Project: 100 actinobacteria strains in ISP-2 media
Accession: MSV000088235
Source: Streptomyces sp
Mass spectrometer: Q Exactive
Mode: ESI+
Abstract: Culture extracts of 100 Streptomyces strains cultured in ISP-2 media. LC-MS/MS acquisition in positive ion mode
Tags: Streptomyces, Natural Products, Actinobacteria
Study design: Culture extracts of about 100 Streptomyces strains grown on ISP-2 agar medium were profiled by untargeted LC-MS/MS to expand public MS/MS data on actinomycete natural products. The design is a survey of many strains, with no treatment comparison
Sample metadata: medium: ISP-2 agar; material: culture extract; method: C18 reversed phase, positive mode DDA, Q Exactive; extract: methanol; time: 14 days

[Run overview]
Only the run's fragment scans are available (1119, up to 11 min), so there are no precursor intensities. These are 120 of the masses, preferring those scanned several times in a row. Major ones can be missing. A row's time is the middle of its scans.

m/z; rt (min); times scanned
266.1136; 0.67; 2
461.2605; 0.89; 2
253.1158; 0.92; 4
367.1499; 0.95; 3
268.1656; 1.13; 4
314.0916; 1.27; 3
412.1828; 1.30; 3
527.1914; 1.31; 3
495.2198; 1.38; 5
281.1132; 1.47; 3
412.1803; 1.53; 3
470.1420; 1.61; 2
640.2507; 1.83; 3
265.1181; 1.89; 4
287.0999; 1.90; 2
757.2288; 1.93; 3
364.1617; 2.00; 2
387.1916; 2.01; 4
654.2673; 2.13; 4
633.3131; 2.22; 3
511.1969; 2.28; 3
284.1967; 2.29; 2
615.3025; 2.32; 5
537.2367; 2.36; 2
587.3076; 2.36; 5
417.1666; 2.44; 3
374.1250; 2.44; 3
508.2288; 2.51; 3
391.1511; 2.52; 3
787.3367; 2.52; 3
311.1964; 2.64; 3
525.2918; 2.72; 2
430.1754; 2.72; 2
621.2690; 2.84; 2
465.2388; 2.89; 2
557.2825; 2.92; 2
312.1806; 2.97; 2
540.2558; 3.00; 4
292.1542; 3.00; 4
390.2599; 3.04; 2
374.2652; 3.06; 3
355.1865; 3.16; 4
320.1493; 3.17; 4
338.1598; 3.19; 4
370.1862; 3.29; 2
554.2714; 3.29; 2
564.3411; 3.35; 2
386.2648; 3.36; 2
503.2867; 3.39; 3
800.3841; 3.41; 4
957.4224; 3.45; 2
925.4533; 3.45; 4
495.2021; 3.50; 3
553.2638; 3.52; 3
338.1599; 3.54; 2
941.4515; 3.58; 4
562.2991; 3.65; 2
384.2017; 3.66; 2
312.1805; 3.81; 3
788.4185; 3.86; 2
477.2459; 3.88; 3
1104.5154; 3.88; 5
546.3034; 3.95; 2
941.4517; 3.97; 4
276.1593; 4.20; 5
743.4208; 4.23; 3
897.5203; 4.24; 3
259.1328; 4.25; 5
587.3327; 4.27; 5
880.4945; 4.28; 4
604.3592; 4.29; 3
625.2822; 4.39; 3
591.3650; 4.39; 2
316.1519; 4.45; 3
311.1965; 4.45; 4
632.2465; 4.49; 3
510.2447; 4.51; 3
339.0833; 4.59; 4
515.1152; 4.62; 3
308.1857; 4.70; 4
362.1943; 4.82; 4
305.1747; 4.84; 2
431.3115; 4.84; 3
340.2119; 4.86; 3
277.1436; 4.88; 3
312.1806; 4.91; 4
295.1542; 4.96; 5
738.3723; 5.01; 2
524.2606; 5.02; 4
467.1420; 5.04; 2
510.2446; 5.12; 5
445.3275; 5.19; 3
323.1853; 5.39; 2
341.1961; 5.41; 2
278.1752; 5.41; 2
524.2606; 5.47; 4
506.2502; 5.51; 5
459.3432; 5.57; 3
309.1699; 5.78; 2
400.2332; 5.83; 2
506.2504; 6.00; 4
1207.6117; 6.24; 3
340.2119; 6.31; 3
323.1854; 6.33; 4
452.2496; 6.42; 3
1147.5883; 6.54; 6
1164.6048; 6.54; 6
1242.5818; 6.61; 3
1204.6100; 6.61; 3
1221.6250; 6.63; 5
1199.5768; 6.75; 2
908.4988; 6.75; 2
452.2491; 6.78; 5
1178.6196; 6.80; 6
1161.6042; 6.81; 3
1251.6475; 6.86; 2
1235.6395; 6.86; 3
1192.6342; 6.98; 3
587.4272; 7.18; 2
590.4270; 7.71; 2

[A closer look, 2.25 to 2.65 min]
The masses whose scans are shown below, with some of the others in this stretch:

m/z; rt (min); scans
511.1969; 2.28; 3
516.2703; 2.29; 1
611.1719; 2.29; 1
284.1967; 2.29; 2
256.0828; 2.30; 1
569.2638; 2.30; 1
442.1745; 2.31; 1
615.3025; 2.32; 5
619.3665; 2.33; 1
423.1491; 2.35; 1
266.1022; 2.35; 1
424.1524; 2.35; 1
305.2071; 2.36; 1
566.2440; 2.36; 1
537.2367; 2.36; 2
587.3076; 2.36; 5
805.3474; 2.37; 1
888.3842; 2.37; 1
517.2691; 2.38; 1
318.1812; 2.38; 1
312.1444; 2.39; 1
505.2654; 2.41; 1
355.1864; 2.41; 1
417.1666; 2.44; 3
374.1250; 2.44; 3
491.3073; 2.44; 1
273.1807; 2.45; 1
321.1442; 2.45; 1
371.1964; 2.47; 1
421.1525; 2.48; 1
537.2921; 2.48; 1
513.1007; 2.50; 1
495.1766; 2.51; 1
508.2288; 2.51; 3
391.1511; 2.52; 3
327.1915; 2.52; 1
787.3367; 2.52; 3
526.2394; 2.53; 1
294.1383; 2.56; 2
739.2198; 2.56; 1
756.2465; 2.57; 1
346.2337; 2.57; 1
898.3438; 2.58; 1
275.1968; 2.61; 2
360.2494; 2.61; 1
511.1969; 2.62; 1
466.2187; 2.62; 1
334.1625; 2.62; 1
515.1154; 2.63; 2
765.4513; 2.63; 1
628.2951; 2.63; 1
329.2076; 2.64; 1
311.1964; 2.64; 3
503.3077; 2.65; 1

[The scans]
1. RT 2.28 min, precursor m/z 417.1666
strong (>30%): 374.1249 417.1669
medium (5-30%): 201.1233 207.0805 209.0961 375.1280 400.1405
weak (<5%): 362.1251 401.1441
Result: Mass differences fit NH3 to 400.1405. Candidate ion formulas, none certain: C21H25N2O7+, score 0.72.

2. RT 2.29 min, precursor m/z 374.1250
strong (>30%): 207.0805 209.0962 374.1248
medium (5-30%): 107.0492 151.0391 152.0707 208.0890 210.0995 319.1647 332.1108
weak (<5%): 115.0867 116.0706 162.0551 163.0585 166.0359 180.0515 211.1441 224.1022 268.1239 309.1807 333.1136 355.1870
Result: Ion formula probably C20H16N5O3+. This ion alone may not settle the call. Confidence 0.78.

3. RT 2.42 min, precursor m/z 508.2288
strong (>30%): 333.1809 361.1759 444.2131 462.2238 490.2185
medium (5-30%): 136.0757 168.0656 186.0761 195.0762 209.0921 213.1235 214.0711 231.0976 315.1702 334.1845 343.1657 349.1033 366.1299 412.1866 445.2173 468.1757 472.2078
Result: Mass differences fit H2O to 490.2185, 2 H2O to 472.2078, CH2O2 to 462.2238, CH2O2 + H2O to 444.2131. Ion C24H34N3O9+, likely [M+H]+ of C24H33N3O9; structure open. Confidence 0.88.

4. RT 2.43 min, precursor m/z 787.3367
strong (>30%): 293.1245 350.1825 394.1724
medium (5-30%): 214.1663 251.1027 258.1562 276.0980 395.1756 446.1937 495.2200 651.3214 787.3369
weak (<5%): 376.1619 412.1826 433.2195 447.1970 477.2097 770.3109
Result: The ion is C34H47N10O12+. Confidence 0.95.

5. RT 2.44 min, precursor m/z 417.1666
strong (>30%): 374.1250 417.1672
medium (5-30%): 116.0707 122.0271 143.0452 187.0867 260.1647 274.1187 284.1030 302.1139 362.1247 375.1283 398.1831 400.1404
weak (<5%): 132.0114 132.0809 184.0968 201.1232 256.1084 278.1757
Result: Mass differences fit NH3 to 400.1404. By mass alone: 143.0452 C5H7N2O3+, 116.0707 C5H10NO2+. Candidate ion formulas, none certain: C21H25N2O7+, score 0.70.

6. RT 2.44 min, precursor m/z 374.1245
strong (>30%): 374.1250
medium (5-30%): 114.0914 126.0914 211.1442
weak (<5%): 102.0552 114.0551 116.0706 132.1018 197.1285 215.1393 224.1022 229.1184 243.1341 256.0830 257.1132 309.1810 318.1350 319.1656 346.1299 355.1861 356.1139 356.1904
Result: Mass differences fit H2O to 356.1139, CO to 346.1299. By mass alone: 126.0914 C7H12NO+, 116.0706 C5H10NO2+, 114.0914 C6H12NO+, 114.0551 C5H8NO2+, 102.0552 C4H8NO2+.

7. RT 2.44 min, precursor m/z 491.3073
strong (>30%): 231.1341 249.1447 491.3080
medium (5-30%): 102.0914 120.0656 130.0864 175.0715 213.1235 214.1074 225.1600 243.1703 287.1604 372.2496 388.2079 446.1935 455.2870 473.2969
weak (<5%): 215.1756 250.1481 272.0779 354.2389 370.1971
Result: Ion formula probably C22H43N4O8+. Confidence 0.82. Class: Carboxylic acids and derivatives.

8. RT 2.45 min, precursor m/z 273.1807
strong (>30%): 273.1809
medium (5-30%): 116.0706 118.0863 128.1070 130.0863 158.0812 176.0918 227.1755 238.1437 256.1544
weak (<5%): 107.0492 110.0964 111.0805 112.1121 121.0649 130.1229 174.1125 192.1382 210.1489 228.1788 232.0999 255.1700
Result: Ion C13H25N2O4+, likely [M+H]+ of C13H24N2O4; structure open. Confidence 0.92.
Candidates for C13H24N2O4 [M+H]+, with the chance of each:
- CCC=CCC(N)C(O)C(=O)NC(C(=O)O)C(C)C (in silico), p=0.11
- none of these, p=0.89

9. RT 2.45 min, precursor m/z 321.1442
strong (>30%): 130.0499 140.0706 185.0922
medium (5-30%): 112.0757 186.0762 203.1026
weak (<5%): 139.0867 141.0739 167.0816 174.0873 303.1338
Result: Level 3: related to the [M+H]+ ion of Phenylacetylglutamine, NC(=O)CCC(NC(=O)Cc1ccccc1)C(=O)O, with +C3H4O (+56.0262 Da). Likely C16H20N2O5, observed as [M+H]+. The link is tentative.

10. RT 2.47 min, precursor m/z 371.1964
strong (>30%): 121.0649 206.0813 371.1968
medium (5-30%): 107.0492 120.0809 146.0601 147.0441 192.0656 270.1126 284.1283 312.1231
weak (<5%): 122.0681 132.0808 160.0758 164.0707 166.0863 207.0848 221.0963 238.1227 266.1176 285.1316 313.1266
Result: Mass differences fit C3H9N to 312.1231. Ion C21H27N2O4+, likely [M]+ of C21H27N2O4; structure open. Confidence 0.86. Class: Carboxylic acids and derivatives.
Candidates for C21H27N2O4 [M]+, with the chance of each:
- C[N+](C)(C)C(Cc1ccc(O)cc1)C(=O)NC(Cc1ccccc1)C(=O)O (in silico), p=0.22
- none of these, p=0.78

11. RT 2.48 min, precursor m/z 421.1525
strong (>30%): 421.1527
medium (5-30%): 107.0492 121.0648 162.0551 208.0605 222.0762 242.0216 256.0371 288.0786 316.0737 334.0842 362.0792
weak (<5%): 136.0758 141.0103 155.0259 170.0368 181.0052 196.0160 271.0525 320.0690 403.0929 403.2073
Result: Mass differences fit C3H9N to 362.0792. Ion C21H26ClN2O5+, likely [M+H]+ of C21H25ClN2O5; structure open. Confidence 0.76.

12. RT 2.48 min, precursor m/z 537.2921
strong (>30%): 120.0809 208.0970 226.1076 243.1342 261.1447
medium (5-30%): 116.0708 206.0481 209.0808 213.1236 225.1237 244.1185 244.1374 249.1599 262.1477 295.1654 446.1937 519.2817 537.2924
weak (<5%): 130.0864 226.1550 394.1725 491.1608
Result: Mass differences fit H2O to 519.2817. Ion formula probably C26H41N4O8+. Confidence 0.57.

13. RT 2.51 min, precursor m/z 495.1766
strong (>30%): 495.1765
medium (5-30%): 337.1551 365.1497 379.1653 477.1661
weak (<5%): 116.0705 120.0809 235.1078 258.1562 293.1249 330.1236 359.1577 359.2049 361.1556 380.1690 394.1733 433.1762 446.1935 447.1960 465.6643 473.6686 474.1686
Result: Mass differences fit H2O to 477.1661. Ion formula probably C26H27N2O8+. Confidence 0.80.

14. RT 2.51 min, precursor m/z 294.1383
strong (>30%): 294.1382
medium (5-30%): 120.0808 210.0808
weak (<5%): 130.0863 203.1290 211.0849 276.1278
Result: Mass differences fit H2O to 276.1278. Ion C13H20N5OS+, likely [M+H]+ of C13H19N5OS; structure open. Confidence 0.75.

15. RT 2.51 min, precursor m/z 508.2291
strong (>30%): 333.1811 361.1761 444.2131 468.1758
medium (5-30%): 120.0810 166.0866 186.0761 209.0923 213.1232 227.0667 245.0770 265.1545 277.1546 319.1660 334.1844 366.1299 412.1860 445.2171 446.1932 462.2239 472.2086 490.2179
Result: Mass differences fit H2O to 490.2179, CH2O2 to 462.2239, CH2O2 + H2O to 444.2131. Ion C24H34N3O9+, likely [M+H]+ of C24H33N3O9; structure open. Confidence 0.86.

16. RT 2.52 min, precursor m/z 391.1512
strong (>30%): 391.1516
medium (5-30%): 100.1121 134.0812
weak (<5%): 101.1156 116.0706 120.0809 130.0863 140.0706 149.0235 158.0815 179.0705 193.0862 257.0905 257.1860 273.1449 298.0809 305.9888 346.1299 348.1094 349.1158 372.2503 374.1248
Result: Mass differences fit NH3 to 374.1248. By mass alone: 158.0815 C7H12NO3+, 134.0812 C5H12NO3+, 130.0863 C6H12NO2+, 120.0809 C8H10N+, 100.1121 C6H14N+. Candidate ion formulas, none certain: C19H23N2O7+, score 0.54.

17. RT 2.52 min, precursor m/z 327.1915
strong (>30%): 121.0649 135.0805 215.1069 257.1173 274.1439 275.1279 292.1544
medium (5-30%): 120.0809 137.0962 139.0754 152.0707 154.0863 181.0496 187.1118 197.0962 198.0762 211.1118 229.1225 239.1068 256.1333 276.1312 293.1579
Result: Mass differences fit H2O + NH3 to 292.1544. Ion C16H27N2O5+, likely [M+NH4]+ of C16H23NO5; structure open. Confidence 0.99.

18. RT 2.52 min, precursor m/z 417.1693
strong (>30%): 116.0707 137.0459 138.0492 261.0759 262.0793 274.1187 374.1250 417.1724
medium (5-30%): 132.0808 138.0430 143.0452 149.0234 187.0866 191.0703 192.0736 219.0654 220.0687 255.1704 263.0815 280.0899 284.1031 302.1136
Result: By mass alone: 143.0452 C5H7N2O3+, 132.0808 C9H10N+, 116.0707 C5H10NO2+.

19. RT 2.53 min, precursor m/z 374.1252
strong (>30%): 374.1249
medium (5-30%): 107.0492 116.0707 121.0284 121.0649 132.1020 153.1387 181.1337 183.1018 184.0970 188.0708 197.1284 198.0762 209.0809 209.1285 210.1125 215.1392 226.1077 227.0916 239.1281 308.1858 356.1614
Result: By mass alone: 153.1387 C9H17N2+, 132.1020 C6H14NO2+, 121.0649 C8H9O+, 116.0707 C5H10NO2+, 107.0492 C7H7O+.

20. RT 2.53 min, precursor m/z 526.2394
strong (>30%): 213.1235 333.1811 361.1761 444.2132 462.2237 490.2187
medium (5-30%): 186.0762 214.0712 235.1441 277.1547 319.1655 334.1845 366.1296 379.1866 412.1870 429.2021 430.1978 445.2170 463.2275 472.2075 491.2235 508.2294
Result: Mass differences fit H2O to 508.2294, 2 H2O to 490.2187, 3 H2O to 472.2075, CH2O2 + H2O to 462.2237. Ion formula probably C24H36N3O10+. Confidence 0.53.

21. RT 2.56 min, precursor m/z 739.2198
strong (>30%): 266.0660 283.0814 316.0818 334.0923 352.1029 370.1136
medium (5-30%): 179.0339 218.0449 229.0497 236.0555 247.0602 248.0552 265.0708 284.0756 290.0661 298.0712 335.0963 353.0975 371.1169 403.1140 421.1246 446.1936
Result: The ion at 370.1136 would be the monomer if this is a proton-bound dimer. Candidate ion formulas, none certain: C32H39N2O18+, score 0.15.

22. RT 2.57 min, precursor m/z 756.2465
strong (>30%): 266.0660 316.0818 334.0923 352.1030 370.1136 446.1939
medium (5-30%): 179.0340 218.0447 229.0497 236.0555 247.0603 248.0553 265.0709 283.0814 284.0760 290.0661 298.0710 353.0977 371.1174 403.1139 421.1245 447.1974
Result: Candidate ion formulas, none certain: C30H47NO19P+, score 0.31.

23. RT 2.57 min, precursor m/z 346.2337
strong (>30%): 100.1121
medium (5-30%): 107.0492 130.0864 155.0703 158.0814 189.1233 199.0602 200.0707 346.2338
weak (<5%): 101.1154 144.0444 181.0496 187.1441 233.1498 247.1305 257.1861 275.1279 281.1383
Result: Ion formula probably C16H32N3O5+. Confidence 0.54.

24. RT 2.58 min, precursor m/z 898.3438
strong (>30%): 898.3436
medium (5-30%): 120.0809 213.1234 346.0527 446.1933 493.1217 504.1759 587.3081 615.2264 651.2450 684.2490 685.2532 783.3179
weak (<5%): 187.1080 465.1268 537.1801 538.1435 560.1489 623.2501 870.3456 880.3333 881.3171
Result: Mass differences fit NH3 to 881.3171, H2O to 880.3333. By mass alone: 120.0809 C8H10N+.

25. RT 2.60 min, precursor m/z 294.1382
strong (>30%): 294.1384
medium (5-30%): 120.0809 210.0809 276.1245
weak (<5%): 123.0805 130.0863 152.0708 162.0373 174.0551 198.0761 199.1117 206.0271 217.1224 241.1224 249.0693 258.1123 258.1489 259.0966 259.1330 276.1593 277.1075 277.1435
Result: Ion C13H20N5OS+, likely [M+H]+ of C13H19N5OS; structure open. This scan alone may not settle the call. Confidence 0.71.

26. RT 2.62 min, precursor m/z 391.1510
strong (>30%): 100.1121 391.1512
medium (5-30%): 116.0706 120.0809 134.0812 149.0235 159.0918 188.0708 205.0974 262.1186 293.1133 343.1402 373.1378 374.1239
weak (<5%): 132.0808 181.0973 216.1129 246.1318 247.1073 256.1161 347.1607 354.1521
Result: Mass differences fit NH3 to 374.1239, CO2 to 347.1607, C8H13NO5 to 188.0708. By mass alone: 159.0918 C10H11N2+, 134.0812 C5H12NO3+, 120.0809 C8H10N+, 116.0706 C5H10NO2+, 100.1121 C6H14N+. Candidate ion formulas, none certain: C19H23N2O7+, score 0.83. Top candidate: [M+H]+ of C19H22N2O7.

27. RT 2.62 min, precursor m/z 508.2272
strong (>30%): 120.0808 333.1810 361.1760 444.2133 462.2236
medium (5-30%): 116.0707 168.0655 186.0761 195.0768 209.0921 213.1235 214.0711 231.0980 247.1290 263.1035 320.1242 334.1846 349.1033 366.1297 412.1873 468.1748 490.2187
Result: Mass differences fit H2O to 490.2187, CH2O2 to 462.2236, CH2O2 + H2O to 444.2133. Ion C24H34N3O9+, likely [M+H]+ of C24H33N3O9; structure open. Confidence 0.87.

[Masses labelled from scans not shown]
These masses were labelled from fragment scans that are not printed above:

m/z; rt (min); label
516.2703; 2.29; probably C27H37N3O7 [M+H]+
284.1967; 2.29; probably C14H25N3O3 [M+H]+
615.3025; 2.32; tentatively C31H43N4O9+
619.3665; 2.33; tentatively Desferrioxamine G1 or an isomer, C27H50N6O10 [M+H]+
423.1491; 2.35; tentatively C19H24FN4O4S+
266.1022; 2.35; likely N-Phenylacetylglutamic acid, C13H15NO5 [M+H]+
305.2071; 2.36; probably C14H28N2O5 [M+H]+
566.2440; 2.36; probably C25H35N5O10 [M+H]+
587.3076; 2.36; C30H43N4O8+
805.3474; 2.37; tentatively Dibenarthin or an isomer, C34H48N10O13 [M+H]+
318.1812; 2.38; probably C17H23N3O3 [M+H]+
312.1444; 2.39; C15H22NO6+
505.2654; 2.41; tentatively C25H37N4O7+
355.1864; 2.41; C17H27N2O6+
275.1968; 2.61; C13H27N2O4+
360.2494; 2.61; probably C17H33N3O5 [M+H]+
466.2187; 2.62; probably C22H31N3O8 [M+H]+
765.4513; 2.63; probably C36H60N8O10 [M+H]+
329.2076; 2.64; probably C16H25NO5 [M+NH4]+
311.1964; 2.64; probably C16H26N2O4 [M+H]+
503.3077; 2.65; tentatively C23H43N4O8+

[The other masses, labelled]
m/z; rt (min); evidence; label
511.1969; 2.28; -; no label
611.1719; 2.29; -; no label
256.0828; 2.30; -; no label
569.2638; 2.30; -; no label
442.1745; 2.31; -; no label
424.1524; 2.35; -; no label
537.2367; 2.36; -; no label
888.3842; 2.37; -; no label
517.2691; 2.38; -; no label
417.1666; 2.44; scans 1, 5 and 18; no label
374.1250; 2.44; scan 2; tentatively C20H16N5O3+
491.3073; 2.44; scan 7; tentatively C22H43N4O8+
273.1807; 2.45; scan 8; probably C13H24N2O4 [M+H]+
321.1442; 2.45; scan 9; probably C16H20N2O5 [M+H]+
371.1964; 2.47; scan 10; probably C21H27N2O4 [M]+
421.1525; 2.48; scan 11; probably C21H25ClN2O5 [M+H]+
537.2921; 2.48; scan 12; tentatively C26H41N4O8+
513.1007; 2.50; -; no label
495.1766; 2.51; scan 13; tentatively C26H27N2O8+
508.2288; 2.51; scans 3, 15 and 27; probably C24H33N3O9 [M+H]+
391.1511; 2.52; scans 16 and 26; no label
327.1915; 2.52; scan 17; probably C16H23NO5 [M+NH4]+
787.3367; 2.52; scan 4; C34H47N10O12+
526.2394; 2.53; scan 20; tentatively C24H36N3O10+
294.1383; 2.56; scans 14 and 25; probably C13H19N5OS [M+H]+
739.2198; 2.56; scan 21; no label
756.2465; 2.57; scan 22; no label
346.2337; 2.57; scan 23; tentatively C16H32N3O5+
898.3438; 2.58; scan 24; no label
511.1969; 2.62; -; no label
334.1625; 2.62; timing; probably [M+Na]+ of the molecule that gives 329.2076 (C16H25NO5)
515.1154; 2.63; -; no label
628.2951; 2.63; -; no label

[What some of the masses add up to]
- At 2.64 min, 2 masses probably come from one molecule, C16H25NO5: 329.2076 [M+NH4]+ and 334.1625 [M+Na]+.